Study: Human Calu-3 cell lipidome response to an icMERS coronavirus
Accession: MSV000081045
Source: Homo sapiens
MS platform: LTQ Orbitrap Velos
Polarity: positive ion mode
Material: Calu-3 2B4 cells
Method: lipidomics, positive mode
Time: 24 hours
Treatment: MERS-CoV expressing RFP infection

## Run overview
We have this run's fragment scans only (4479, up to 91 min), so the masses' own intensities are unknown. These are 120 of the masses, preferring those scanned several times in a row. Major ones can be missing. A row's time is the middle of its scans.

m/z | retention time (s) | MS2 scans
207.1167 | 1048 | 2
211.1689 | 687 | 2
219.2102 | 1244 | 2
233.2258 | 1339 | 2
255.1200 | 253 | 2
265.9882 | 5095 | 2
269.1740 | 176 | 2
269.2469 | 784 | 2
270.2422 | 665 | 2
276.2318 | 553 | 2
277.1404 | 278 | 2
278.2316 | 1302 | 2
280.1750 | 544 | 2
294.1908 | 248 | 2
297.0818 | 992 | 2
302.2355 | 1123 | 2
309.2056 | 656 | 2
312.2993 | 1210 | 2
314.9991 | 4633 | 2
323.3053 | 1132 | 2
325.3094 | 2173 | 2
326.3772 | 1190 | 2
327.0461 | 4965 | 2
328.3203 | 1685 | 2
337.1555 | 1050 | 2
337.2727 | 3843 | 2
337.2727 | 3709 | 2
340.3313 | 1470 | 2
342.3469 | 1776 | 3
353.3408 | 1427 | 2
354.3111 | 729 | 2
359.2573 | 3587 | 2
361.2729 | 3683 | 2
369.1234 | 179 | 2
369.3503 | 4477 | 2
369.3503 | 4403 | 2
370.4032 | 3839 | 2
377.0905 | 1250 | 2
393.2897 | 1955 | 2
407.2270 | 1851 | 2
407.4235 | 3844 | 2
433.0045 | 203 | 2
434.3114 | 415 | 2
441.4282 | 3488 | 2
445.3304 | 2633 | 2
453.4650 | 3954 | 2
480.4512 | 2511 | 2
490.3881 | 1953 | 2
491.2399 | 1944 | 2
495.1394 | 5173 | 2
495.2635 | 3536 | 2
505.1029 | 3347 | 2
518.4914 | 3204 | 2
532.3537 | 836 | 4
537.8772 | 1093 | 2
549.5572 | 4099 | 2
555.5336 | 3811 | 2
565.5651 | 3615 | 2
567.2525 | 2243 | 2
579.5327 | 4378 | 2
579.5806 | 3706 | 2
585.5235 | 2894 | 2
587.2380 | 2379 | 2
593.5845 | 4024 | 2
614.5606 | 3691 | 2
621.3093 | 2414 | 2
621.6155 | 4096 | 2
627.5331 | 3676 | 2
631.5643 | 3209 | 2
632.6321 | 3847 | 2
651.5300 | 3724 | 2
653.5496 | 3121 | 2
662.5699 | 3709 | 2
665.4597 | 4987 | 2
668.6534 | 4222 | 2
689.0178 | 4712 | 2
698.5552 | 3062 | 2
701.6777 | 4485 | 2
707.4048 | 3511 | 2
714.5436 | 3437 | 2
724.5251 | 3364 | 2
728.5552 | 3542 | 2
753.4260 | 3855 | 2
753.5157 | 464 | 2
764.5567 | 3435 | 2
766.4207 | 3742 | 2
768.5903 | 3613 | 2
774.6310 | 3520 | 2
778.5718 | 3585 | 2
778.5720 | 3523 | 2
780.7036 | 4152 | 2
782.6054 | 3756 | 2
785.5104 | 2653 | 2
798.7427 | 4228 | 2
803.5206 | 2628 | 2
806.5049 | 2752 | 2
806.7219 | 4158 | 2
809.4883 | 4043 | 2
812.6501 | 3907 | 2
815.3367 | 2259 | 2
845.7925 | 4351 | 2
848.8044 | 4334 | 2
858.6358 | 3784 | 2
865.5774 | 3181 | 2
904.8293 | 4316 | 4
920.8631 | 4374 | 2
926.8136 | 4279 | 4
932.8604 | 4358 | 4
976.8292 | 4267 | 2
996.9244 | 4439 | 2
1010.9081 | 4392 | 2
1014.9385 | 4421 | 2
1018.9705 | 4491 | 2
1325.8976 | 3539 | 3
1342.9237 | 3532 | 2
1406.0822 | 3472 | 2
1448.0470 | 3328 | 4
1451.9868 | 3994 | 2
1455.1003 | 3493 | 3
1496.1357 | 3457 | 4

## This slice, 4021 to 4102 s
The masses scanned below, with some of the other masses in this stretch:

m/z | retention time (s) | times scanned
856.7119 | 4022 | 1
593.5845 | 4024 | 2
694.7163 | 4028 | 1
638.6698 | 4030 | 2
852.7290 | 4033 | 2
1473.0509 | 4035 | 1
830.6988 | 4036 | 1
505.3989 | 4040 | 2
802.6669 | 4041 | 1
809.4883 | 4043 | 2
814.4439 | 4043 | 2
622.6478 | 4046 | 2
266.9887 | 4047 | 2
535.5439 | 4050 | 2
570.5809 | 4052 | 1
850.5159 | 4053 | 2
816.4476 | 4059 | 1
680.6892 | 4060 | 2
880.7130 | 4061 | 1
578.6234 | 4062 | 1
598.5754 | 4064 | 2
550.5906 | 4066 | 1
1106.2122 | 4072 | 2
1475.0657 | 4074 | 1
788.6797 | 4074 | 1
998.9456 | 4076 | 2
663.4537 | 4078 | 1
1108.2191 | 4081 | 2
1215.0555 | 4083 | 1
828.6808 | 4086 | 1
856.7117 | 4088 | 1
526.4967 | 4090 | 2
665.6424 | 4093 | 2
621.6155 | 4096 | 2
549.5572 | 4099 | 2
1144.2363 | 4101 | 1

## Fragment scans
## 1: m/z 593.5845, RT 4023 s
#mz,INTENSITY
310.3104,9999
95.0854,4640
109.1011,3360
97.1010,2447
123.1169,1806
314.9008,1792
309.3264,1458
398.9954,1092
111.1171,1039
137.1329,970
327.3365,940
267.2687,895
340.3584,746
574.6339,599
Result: Tentative composition C39H77O3+. A better scan would help confirm this.

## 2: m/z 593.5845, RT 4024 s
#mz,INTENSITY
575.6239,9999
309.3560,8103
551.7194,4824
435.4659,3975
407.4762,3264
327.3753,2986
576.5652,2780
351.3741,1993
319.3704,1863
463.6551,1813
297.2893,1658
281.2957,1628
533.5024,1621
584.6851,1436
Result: Tentative composition C39H77O3+. A better scan would help confirm this.

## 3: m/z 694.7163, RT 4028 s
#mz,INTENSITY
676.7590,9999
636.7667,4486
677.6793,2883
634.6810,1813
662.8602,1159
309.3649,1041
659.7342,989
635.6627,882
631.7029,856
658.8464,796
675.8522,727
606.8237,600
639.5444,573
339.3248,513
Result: Likely inorganic or metal-containing ion. Estimated probability 0.65.

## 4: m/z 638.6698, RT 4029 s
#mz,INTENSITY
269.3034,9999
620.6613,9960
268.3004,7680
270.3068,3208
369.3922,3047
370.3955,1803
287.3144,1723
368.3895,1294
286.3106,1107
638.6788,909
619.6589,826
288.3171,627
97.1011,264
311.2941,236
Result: Tentative composition C42H86NO2+. What was isolated is the M+2 isotope of that ion.

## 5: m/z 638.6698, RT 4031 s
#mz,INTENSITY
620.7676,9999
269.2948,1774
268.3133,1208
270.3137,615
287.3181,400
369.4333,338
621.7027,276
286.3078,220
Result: Tentative composition C42H86NO2+. What was isolated is the M+2 isotope of that ion.

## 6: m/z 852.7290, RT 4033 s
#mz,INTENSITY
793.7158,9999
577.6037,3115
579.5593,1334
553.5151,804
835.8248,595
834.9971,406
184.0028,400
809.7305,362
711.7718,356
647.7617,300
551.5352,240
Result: Tentative composition C51H98NO8+. A better scan would help confirm this. Estimated probability 0.88.

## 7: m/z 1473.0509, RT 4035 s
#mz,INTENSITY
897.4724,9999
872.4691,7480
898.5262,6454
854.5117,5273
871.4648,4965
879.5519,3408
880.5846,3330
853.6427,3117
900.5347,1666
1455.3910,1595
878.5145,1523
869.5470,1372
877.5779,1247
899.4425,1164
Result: Tentative composition C81H152NO17P2+. Some main peaks are unassigned, so the spectrum may be mixed.

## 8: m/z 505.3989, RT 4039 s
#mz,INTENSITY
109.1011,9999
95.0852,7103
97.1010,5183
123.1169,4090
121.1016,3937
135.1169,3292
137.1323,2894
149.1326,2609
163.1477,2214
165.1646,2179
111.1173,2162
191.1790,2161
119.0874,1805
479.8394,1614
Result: Tentative composition C30H53N2O4+. A better scan would help confirm this. Estimated probability 0.79.
Assigned peaks:
95.0852 C7H11+
97.1010 C7H13+
109.1011 C8H13+
111.1173 C8H15+
121.1016 C9H13+
123.1169 C9H15+
135.1169 C10H15+
137.1323 C10H17+
149.1326 C11H17+
163.1477 C12H19+
165.1646 C12H21+
191.1790 C14H23+

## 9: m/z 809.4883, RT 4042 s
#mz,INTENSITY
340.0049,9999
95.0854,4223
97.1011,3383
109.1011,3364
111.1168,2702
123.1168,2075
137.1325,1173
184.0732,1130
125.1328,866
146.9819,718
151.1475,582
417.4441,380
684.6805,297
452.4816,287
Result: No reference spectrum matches. No formula scored well. Small ions: 137.1325 C10H17+, 125.1328 C9H17+, 123.1168 C9H15+, 111.1168 C8H15+, 109.1011 C8H13+, 97.1011 C7H13+, 95.0854 C7H11+.

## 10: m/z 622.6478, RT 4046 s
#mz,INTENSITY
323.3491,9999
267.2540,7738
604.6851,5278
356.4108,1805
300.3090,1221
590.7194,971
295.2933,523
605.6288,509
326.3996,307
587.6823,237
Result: Tentative composition C41H84NO2+. A better scan would help confirm this. Some main peaks are unassigned, so the spectrum may be mixed.

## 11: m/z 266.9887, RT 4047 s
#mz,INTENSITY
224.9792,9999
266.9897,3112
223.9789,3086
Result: Likely inorganic or metal-containing ion. Estimated probability 0.80.

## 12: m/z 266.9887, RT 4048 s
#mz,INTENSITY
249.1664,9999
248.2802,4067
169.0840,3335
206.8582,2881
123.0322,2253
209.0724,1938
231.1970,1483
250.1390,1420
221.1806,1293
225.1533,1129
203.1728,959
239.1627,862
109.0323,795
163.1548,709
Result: Likely inorganic or metal-containing ion. A better scan would help confirm this. Estimated probability 0.78.

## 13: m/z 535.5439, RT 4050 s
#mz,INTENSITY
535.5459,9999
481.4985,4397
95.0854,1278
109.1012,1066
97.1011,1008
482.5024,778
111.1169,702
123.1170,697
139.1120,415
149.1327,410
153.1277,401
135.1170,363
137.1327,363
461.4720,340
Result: Likely inorganic or metal-containing ion. A better scan would help confirm this. Estimated probability 0.78.

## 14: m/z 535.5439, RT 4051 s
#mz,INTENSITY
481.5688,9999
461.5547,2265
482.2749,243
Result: Likely inorganic or metal-containing ion. Estimated probability 0.80.

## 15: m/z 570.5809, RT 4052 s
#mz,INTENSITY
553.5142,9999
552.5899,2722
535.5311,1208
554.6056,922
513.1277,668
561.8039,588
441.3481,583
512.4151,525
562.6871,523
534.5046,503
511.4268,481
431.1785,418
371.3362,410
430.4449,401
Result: Tentative composition C36H76NO3+. A better scan would help confirm this.

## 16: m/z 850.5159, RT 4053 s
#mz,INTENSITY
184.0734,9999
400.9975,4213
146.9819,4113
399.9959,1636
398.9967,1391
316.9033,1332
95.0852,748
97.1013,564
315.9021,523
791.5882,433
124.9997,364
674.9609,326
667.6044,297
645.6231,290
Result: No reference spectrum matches. No formula scored well. Small ions: 97.1013 C7H13+, 95.0852 C7H11+.

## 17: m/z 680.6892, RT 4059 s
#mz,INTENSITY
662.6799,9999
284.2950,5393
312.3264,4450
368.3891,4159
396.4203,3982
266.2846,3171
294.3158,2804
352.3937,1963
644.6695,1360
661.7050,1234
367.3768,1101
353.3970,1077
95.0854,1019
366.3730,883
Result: Probably Cer 44:0;O2, C44H89NO3, as [M+H]+. Estimated probability 0.72.
Assigned peaks:
95.0854 C7H11+
266.2846 C18H36N+
284.2950 C18H38NO+
294.3158 C20H40N+
312.3264 C20H42NO+
352.3937 C24H50N+
366.3730 C24H48NO+
368.3891 C24H50NO+
396.4203 C26H54NO+
644.6695 C44H86NO+ (loss of 2 H2O)
662.6799 C44H88NO2+ (loss of H2O)

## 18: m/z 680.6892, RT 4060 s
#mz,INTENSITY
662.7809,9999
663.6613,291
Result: Ion formula C44H90NO3+; adduct and structure open. A better scan would help confirm this. Some main peaks are unassigned, so the spectrum may be mixed.

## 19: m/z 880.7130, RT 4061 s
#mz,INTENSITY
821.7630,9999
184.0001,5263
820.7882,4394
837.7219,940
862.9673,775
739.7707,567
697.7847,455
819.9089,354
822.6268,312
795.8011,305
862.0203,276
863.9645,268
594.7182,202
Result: Tentative composition C50H100NNaO7P+. This ion alone may not settle the call. Some main peaks are unassigned, so the spectrum may be mixed.

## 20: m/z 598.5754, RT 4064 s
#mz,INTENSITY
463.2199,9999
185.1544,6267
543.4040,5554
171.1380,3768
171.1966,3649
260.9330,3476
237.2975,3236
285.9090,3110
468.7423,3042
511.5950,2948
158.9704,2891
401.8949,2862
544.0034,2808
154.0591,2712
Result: Tentative composition C37H76NO4+. A better scan would help confirm this.

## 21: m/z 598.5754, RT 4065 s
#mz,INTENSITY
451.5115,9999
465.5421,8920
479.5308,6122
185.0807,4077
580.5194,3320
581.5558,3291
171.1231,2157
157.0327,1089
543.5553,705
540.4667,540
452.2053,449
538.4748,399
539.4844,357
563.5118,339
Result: Ion formula C37H76NO4+; adduct and structure open.

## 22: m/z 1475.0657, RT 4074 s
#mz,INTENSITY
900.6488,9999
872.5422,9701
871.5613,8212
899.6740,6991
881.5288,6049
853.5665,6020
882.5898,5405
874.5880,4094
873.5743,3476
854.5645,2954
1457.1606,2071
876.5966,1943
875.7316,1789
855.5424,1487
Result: Tentative composition C81H154NO17P2+. Some main peaks are unassigned, so the spectrum may be mixed.

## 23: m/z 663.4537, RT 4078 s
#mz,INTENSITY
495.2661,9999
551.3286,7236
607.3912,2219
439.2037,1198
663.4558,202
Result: [M+H]+ of C42H63O4P; probably Tris(2,4-di-tert-butylphenyl)phosphate, CC(C)(C)c1ccc(OP(=O)(Oc2ccc(C(C)(C)C)cc2C(C)(C)C)Oc2ccc(C(C)(C)C)cc2C(C)(C)C)c(C(C)(C)C)c1 or a near isomer. Estimated probability 0.75. Class: Organic phosphoric acids and derivatives.
Assigned peaks:
439.2037 C26H32O4P+
495.2661 C30H40O4P+
551.3286 C34H48O4P+
607.3912 C38H56O4P+ (loss of C4H8)
663.4558 C42H64O4P+ (precursor)
Ranked candidates for C42H63O4P [M+H]+:
Tris(2,4-di-tert-butylphenyl)phosphate, CC(C)(C)c1ccc(OP(=O)(Oc2ccc(C(C)(C)C)cc2C(C)(C)C)Oc2ccc(C(C)(C)C)cc2C(C)(C)C)c(C(C)(C)C)c1 0.40
tris(3,5-ditert-butylphenyl) phosphate, CC(C)(C)c1cc(OP(=O)(Oc2cc(C(C)(C)C)cc(C(C)(C)C)c2)Oc2cc(C(C)(C)C)cc(C(C)(C)C)c2)cc(C(C)(C)C)c1 0.04
not listed 0.56

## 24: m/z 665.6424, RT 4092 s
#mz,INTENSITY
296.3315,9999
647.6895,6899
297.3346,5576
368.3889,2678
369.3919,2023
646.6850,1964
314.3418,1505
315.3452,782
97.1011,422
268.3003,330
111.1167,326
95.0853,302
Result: Tentative composition C43H85O4+. A better scan would help confirm this. Some main peaks are unassigned, so the spectrum may be mixed.

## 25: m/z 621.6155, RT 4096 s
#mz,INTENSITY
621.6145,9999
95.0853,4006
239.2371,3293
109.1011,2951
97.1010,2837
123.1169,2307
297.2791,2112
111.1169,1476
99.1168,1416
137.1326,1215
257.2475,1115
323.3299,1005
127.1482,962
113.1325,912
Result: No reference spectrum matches. Tentative formulas, best first: C41H81O3+, score 0.80. Top candidate: [M+H]+ of C41H80O3. Under C41H81O3+: fragment formulas: 323.3299 C22H43O+, 297.2791 C19H37O2+, 257.2475 C16H33O2+, 239.2371 C16H31O+, 137.1326 C10H17+, 127.1482 C9H19+, 123.1169 C9H15+, 113.1325 C8H17+, 111.1169 C8H15+, 109.1011 C8H13+, 99.1168 C7H15+, 97.1010 C7H13+, 95.0853 C7H11+.

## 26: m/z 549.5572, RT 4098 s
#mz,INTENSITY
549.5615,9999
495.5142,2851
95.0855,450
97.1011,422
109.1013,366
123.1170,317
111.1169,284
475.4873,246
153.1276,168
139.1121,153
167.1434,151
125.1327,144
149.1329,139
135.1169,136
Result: Tentative composition C37H73O2+. Estimated probability 0.78.
Assigned peaks:
95.0855 C7H11+
97.1011 C7H13+
109.1013 C8H13+
111.1169 C8H15+
123.1170 C9H15+
125.1327 C9H17+
135.1169 C10H15+
139.1121 C9H15O+
149.1329 C11H17+
153.1276 C10H17O+
167.1434 C11H19O+
475.4873 C33H63O+ (loss of C4H10O)
495.5142 C33H67O2+ (loss of C4H6)
549.5615 C37H73O2+ (precursor)

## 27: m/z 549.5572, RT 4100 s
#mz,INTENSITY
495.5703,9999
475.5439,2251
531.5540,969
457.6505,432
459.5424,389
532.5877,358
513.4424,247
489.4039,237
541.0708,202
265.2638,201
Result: Tentative composition C37H73O2+. A better scan would help confirm this.

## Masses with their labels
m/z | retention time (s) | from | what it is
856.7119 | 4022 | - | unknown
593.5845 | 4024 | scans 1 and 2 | tentatively C39H77O3+
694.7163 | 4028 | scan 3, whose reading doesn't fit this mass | unknown
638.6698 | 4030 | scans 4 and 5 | perhaps an isotope peak of C42H86NO2+
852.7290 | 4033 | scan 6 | tentatively C51H98NO8+
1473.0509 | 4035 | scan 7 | tentatively C81H152NO17P2+ (the spectrum may be mixed)
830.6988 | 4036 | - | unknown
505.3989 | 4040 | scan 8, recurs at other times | tentatively C30H53N2O4+ (perhaps background, or a peak's tail)
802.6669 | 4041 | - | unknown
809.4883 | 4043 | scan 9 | unknown
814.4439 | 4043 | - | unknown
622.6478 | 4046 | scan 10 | tentatively C41H84NO2+ (the spectrum may be mixed)
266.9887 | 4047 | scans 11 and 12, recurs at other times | probably an inorganic or metal-containing ion (perhaps background, or a peak's tail)
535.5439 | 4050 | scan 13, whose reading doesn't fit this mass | unknown
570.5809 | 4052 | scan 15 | tentatively C36H76NO3+
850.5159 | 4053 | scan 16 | unknown
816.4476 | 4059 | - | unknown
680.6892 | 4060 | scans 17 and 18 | likely Cer 44:0;O2, C44H89NO3 [M+H]+
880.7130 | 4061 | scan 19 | tentatively C50H100NNaO7P+ (the spectrum may be mixed)
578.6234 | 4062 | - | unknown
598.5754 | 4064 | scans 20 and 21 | tentatively C37H76NO4+
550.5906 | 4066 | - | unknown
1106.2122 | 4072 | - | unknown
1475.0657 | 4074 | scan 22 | tentatively C81H154NO17P2+ (the spectrum may be mixed)
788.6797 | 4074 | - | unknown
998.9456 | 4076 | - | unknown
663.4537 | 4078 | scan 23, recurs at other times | likely Tris(2,4-di-tert-butylphenyl)phosphate or an isomer, C42H63O4P [M+H]+, usually a lab contaminant (perhaps background, or a peak's tail)
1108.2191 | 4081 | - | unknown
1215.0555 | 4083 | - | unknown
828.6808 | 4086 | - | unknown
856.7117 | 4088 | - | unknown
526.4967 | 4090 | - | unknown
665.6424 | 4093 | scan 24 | tentatively C43H85O4+ (the spectrum may be mixed)
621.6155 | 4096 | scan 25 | unknown
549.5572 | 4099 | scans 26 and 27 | tentatively C37H73O2+
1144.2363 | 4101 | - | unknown